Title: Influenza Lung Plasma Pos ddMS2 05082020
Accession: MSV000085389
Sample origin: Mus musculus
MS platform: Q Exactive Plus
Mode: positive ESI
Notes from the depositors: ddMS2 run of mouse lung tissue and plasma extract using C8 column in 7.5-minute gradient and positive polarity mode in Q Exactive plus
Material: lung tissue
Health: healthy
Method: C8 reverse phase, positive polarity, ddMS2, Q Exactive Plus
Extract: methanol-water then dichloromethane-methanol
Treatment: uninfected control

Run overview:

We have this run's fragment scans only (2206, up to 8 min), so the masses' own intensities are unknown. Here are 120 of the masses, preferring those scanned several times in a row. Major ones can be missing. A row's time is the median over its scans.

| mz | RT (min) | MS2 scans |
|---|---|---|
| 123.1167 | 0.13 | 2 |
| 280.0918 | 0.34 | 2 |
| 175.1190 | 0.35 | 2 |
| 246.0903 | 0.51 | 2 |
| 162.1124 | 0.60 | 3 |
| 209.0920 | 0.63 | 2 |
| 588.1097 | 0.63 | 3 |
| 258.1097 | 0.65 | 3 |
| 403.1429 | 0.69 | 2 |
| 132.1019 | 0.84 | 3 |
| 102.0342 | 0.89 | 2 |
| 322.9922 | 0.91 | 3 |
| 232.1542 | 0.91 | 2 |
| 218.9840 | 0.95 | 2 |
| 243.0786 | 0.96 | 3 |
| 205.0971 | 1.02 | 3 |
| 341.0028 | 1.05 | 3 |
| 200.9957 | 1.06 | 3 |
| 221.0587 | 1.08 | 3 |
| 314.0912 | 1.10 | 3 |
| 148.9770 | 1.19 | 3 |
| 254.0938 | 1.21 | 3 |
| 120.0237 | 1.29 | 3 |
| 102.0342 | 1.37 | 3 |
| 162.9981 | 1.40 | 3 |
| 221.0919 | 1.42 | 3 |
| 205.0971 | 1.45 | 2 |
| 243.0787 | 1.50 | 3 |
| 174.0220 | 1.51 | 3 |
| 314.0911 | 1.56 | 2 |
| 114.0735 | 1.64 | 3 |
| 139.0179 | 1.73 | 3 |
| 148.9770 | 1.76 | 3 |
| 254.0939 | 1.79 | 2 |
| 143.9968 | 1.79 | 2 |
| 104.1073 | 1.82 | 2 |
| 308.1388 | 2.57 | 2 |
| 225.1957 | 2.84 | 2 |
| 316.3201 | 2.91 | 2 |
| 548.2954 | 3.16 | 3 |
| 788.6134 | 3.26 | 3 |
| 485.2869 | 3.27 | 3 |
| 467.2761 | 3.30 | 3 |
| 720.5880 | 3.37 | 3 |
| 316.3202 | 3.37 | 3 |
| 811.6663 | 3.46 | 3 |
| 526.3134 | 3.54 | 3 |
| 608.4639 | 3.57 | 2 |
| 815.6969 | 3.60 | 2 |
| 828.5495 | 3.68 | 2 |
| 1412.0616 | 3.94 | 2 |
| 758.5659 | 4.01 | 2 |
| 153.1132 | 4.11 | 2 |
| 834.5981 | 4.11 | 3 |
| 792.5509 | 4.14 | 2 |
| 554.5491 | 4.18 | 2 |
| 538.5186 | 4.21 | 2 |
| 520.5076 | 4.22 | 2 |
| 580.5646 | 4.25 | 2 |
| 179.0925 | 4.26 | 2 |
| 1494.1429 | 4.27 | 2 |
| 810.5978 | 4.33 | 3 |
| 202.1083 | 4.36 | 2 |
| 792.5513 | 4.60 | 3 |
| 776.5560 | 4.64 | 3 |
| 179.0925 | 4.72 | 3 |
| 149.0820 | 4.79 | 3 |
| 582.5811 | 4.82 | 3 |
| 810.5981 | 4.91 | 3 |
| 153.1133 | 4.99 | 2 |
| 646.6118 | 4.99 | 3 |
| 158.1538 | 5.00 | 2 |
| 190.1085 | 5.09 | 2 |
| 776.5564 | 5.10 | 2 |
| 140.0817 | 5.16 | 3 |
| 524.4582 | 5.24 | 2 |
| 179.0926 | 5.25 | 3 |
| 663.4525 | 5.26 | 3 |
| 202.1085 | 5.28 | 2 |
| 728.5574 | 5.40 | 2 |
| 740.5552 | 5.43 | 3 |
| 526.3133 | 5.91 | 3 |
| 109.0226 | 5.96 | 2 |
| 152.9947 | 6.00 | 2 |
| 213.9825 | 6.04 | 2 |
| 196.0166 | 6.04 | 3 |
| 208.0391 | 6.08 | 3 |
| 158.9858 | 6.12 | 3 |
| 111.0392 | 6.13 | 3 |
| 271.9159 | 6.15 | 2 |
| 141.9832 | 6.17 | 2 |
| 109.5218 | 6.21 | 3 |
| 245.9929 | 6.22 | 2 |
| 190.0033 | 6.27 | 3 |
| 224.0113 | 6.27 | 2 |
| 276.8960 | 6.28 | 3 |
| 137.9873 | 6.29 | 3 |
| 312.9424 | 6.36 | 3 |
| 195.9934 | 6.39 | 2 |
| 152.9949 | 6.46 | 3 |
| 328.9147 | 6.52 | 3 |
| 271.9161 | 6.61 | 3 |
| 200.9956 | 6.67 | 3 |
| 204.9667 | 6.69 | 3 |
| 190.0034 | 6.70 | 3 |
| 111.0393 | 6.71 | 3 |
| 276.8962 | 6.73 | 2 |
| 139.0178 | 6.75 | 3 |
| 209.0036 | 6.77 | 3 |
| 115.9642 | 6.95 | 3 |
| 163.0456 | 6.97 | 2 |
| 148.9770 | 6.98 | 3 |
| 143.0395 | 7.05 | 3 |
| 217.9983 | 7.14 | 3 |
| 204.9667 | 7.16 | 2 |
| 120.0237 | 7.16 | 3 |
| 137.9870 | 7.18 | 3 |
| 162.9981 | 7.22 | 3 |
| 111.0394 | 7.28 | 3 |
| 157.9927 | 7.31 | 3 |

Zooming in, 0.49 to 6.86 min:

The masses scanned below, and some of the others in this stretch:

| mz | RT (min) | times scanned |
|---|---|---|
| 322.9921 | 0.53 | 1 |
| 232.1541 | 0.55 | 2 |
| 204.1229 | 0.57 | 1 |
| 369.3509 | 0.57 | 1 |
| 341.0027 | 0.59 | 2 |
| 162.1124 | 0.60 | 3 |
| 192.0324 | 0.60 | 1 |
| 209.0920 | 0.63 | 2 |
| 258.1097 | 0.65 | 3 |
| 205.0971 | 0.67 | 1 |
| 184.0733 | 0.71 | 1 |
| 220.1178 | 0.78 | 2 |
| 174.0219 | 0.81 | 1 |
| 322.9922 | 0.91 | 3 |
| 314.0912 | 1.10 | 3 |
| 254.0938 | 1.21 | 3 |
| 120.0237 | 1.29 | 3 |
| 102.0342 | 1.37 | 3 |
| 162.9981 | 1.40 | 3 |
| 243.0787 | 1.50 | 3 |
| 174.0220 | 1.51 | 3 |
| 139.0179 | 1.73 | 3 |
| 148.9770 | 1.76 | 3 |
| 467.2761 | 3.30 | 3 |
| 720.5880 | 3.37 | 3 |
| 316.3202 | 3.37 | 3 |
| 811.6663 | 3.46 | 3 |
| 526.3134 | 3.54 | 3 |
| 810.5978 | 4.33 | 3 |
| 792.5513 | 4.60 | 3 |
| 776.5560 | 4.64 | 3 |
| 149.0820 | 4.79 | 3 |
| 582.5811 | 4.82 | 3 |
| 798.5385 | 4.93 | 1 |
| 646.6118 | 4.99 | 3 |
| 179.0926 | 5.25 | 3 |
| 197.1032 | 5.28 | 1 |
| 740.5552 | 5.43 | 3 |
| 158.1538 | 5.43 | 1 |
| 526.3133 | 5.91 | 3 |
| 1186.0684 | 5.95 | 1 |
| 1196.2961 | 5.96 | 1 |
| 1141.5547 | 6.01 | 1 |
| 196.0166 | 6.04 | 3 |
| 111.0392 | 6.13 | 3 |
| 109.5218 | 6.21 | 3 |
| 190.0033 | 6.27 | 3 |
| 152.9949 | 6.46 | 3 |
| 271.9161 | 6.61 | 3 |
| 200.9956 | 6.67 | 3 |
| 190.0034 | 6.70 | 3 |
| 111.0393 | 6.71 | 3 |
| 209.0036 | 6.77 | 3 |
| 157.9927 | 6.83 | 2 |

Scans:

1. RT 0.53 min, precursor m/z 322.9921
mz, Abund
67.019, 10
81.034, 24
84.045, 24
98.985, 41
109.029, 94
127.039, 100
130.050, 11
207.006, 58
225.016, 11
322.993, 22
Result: Ion formula C6H13O11P2+; adduct and structure open. (p = 1.00). Class: Organooxygen compounds.
Peak formulas, by exact mass:
67.019 C4H3O+
81.034 C5H5O+
98.985 H4O4P+
109.029 C6H5O2+
127.039 C6H7O3+
225.016 C6H10O7P+
322.993 C6H13O11P2+ precursor

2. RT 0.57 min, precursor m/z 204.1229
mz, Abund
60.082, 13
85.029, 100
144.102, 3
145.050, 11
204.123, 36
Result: Ion formula C9H18NO4+; adduct and structure open. (p = 1.00). Class: Carboxylic acids and derivatives.
Peak formulas, by exact mass:
60.082 C3H10N+
85.029 C4H5O2+
145.050 C6H9O4+
204.123 C9H18NO4+ precursor

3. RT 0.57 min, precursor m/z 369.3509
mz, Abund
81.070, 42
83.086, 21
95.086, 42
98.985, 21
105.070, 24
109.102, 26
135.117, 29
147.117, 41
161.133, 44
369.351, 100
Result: Ion formula C27H45+; adduct and structure open. (p = 1.00).
Peak formulas, by exact mass:
81.070 C6H9+
83.086 C6H11+
95.086 C7H11+
105.070 C8H9+
109.102 C8H13+
135.117 C10H15+
147.117 C11H15+
161.133 C12H17+
369.351 C27H45+ precursor

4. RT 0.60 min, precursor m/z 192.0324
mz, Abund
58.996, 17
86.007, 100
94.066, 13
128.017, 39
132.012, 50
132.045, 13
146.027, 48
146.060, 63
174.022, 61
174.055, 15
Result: C6H10NO4S+; most likely C6H9NO4S as [M+H]+. No structure assigned. (p = 0.92).
Ranked candidates for C6H9NO4S [M+H]+:
2-(carboxymethyl)-1,3-thiazolidine-4-carboxylic acid, O=C(O)CC1NC(C(=O)O)CS1 19%
2-methyl-1,3-thiazolidine-2,4-dicarboxylic acid, CC1(C(=O)O)NC(C(=O)O)CS1 3%
something else 78%
Peak formulas, by exact mass:
58.996 C2H3S+
86.007 C3H4NS+
94.066 C6H8N+
128.017 C5H6NOS+
132.012 C4H6NO2S+
146.027 C5H8NO2S+
174.022 C6H8NO3S+

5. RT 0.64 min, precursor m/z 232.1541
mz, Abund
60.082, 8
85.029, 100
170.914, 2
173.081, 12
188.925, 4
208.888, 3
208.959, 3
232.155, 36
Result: [M]+ of CAR 4:0, C11H22NO4; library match, given at the level the spectrum supports. The spectrum gives chain length, not branching or attachment site.
Peak formulas, by exact mass:
60.082 C3H10N+
85.029 C4H5O2+
173.081 C8H13O4+
232.155 C11H22NO4+ precursor

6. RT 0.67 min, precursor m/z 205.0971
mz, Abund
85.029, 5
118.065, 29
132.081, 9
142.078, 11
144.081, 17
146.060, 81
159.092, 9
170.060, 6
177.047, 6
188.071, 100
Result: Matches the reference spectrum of Tryptophan. Formula C11H12N2O2, ion [M+H]+, structure NC(Cc1c[nH]c2ccccc12)C(=O)O. The spectrum does not separate it from O=C(O)CNCc1c[nH]c2ccccc12.
Peak formulas, by exact mass:
118.065 C8H8N+
132.081 C9H10N+
144.081 C10H10N+
146.060 C9H8NO+
159.092 C10H11N2+
170.060 C11H8NO+
188.071 C11H10NO2+

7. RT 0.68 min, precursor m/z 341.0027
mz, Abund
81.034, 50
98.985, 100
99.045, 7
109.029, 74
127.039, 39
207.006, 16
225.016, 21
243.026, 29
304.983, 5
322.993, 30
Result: C6H15O12P2+; most likely C6H14O12P2 as [M+H]+. No structure assigned. (p = 1.00).
Ranked candidates for C6H14O12P2 [M+H]+:
1,6-di-O-phosphono-fructose, O=C(COP(=O)(O)O)C(O)C(O)C(O)COP(=O)(O)O 16%
Fosfructose, O=P(O)(O)OCC1OC(O)(COP(=O)(O)O)C(O)C1O 14%
1D-Myo-inositol 1,3-bisphosphate, O=P(O)(O)OC1C(O)C(O)C(O)C(OP(=O)(O)O)C1O 9%
Glucose-1,6-diphosphate, O=P(O)(O)OCC1OC(OP(=O)(O)O)C(O)C(O)C1O 7%
O=P(O)(O)OCC1OC(O)C(OP(=O)(O)O)C(O)C1O (in silico) 4%
something else 50%
Peak formulas, by exact mass:
81.034 C5H5O+
98.985 H4O4P+
99.045 C5H7O2+
109.029 C6H5O2+
127.039 C6H7O3+
243.026 C6H12O8P+
304.983 C6H11O10P2+
322.993 C6H13O11P2+

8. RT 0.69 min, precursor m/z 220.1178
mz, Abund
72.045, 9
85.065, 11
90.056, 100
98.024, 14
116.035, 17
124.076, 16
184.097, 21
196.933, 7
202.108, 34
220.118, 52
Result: Level 2: pantothenic acid | C9H17NO5 | [M+H]+ | CC(C)(CO)C(O)C(=O)NCCC(=O)O.
Peak formulas, by exact mass:
72.045 C3H6NO+
85.065 C5H9O+
90.056 C3H8NO2+
98.024 C4H4NO2+
116.035 C4H6NO3+ from *C(=O)NCCC(=O)O
124.076 C7H10NO+
184.097 C9H14NO3+
202.108 C9H16NO4+
220.118 C9H18NO5+ precursor

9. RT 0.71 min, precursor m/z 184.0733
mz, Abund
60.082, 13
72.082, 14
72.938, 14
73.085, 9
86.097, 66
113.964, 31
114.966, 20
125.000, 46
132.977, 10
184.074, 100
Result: Ion formula C5H15NO4P+; adduct and structure open. (p = 1.00).
Ranked candidates for C5H14NO4P [M]+:
Phosphocholine, C[N+](C)(C)CCOP(=O)([O-])O 26%
something else 74%
Peak formulas, by exact mass:
60.082 C3H10N+
72.082 C4H10N+
86.097 C5H12N+
125.000 C2H6O4P+
184.074 C5H15NO4P+ precursor

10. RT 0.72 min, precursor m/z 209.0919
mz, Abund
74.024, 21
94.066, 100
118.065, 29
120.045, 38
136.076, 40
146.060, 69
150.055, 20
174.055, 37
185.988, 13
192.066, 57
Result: C10H12N2O3, [M+H]+: Kynurenine or an isomer (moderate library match). Nc1ccccc1C(=O)CC(N)C(=O)O.
Peak formulas, by exact mass:
74.024 C2H4NO2+
94.066 C6H8N+
118.065 C8H8N+
120.045 C7H6NO+
136.076 C8H10NO+
146.060 C9H8NO+
150.055 C8H8NO2+
174.055 C10H8NO2+
192.066 C10H10NO3+

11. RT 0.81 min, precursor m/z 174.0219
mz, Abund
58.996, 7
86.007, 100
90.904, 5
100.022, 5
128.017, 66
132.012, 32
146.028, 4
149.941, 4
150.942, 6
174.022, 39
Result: C6H8NO3S+; most likely C6H7NO3S as [M+H]+. No structure assigned. (p = 0.77).
Ranked candidates for C6H7NO3S [M+H]+:
CC(=O)C1=NC(C(=O)O)CS1 (in silico) 21%
7-oxo-4-thia-1-azabicyclo[3.2.0]heptane-2-carboxylic acid, O=C(O)C1CSC2CC(=O)N21 7%
something else 72%
Peak formulas, by exact mass:
58.996 C2H3S+
86.007 C3H4NS+
100.022 C4H6NS+
128.017 C5H6NOS+
132.012 C4H6NO2S+
146.028 C5H8NO2S+
174.022 C6H8NO3S+ precursor

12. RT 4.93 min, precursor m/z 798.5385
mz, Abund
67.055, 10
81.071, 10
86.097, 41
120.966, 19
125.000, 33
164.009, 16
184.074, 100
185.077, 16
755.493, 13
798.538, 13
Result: Tentative composition C45H78NNaO7P+. This ion alone may not settle the call. (p = 0.73).
Peak formulas, by exact mass:
67.055 C5H7+
81.071 C6H9+
86.097 C5H12N+
164.009 C2H8NNaO4P+
798.538 C45H78NNaO7P+ precursor

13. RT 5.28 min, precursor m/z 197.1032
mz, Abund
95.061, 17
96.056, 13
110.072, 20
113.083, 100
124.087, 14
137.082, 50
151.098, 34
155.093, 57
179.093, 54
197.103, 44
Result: C8H13N4O2+; most likely C8H12N4O2 as [M+H]+. No structure assigned. (p = 0.85).
Peak formulas, by exact mass:
95.061 C5H7N2+
96.056 C4H6N3+
110.072 C5H8N3+
113.083 C4H9N4+
124.087 C6H10N3+
137.082 C6H9N4+
151.098 C7H11N4+
155.093 C6H11N4O+
179.093 C8H11N4O+
197.103 C8H13N4O2+ precursor

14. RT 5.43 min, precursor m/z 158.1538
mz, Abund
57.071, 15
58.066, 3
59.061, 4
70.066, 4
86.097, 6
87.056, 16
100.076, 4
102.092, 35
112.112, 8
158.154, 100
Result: C9H20NO+; most likely C9H19NO as [M+H]+. No structure assigned. (p = 0.89).
Peak formulas, by exact mass:
57.071 C4H9+
58.066 C3H8N+
70.066 C4H8N+
86.097 C5H12N+
100.076 C5H10NO+
102.092 C5H12NO+
112.112 C7H14N+
158.154 C9H20NO+ precursor

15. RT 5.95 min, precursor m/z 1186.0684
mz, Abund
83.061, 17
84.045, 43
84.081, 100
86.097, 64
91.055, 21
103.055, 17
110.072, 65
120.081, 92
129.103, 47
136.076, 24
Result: Low-mass fragments fit 120.081 C8H10N+, 110.072 C5H8N3+, 103.055 C8H7+, 91.055 C7H7+, 86.097 C5H12N+, 84.081 C5H10N+, 84.045 C4H6NO+, 83.061 C4H7N2+. Often a marker: 120.081 (phenylalanine immonium), 110.072 (histidine immonium), 91.055 (benzyl or tropylium); isomers are possible. No formula scored well. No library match.

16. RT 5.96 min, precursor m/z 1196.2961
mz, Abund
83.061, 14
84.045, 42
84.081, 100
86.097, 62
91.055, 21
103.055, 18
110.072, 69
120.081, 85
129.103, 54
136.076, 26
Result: Low-mass fragments fit 136.076 C8H10NO+, 120.081 C8H10N+, 110.072 C5H8N3+, 103.055 C8H7+, 91.055 C7H7+, 86.097 C5H12N+, 84.081 C5H10N+, 84.045 C4H6NO+, 83.061 C4H7N2+. Often a marker: 136.076 (tyrosine immonium), 120.081 (phenylalanine immonium), 110.072 (histidine immonium); isomers are possible. No formula scored well. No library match.

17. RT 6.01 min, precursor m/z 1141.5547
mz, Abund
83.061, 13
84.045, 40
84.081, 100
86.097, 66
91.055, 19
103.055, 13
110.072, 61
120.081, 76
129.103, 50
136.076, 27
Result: Low-mass fragments fit 129.103 C6H13N2O+, 120.081 C8H10N+, 110.072 C5H8N3+, 103.055 C8H7+, 91.055 C7H7+, 86.097 C5H12N+, 84.081 C5H10N+, 84.045 C4H6NO+, 83.061 C4H7N2+. Often a marker: 120.081 (phenylalanine immonium), 110.072 (histidine immonium), 91.055 (benzyl or tropylium); isomers are possible. No formula scored well. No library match.

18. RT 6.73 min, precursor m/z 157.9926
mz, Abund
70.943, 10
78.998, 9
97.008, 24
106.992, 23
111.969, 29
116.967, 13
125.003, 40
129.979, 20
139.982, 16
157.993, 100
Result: Mass differences fit H2O to 139.982. No formula scored well. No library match.

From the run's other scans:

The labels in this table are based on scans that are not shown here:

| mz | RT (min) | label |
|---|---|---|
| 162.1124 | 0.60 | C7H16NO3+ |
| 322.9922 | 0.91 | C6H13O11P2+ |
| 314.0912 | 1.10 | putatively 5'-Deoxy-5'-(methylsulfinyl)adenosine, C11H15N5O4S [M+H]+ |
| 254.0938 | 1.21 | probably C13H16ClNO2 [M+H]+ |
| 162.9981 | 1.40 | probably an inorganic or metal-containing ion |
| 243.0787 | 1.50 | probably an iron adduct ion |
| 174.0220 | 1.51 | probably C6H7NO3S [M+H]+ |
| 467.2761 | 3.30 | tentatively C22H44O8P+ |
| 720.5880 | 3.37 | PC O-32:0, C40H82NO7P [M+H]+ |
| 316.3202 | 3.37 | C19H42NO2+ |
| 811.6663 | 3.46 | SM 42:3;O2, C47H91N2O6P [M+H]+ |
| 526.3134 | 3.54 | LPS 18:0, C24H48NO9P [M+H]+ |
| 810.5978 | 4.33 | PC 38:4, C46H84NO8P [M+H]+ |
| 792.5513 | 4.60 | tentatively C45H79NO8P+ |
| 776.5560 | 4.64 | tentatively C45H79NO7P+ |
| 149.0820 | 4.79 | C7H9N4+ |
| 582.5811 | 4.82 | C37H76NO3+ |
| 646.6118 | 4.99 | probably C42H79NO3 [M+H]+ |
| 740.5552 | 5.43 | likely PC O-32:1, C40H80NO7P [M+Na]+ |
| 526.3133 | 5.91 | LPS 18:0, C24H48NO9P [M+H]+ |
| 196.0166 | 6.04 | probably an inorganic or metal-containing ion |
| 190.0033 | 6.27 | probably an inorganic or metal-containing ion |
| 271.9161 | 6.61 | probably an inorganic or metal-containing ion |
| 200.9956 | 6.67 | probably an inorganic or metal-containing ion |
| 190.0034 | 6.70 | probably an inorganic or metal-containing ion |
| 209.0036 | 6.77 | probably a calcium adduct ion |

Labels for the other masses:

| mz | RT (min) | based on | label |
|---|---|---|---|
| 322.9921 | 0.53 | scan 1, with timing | probably [M+H-H2O]+ of the molecule that gives 341.0027 (C6H14O12P2) |
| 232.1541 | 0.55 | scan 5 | putatively CAR 4:0, C11H22NO4 [M]+ |
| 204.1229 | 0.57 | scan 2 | C9H18NO4+ |
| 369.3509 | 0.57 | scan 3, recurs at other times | C27H45+ (perhaps background, or a peak's tail) |
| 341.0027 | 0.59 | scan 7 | probably C6H14O12P2 [M+H]+ |
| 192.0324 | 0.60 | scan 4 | probably C6H9NO4S [M+H]+ |
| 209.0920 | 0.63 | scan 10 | tentatively Kynurenine or an isomer, C10H12N2O3 [M+H]+ |
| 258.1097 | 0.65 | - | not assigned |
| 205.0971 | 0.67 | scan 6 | putatively Tryptophan or an isomer, C11H12N2O2 [M+H]+ |
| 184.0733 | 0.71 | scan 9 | C5H15NO4P+ |
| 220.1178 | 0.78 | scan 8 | putatively pantothenic acid, C9H17NO5 [M+H]+ |
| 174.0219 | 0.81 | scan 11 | probably C6H7NO3S [M+H]+ |
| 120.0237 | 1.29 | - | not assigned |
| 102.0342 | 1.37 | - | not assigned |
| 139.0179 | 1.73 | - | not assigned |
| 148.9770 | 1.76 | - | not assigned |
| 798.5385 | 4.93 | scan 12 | tentatively C45H78NNaO7P+ |
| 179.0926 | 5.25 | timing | probably [M+H-H2O]+ of the molecule that gives 197.1032 (C8H12N4O2) |
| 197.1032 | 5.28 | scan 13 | probably C8H12N4O2 [M+H]+ |
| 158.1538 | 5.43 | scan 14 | probably C9H19NO [M+H]+ |
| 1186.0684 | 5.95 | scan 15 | not assigned |
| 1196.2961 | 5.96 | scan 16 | not assigned |
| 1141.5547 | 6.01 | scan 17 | not assigned |
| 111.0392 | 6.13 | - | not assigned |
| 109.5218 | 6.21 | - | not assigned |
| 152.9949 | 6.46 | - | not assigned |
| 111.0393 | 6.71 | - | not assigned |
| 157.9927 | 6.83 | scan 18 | not assigned |

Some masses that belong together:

- At 0.59 min, 2 masses probably come from one molecule, C6H14O12P2: 341.0027 [M+H]+ and 322.9921 [M+H-H2O]+.
- At 5.28 min, 2 masses probably come from one molecule, C8H12N4O2: 197.1032 [M+H]+ and 179.0926 [M+H-H2O]+.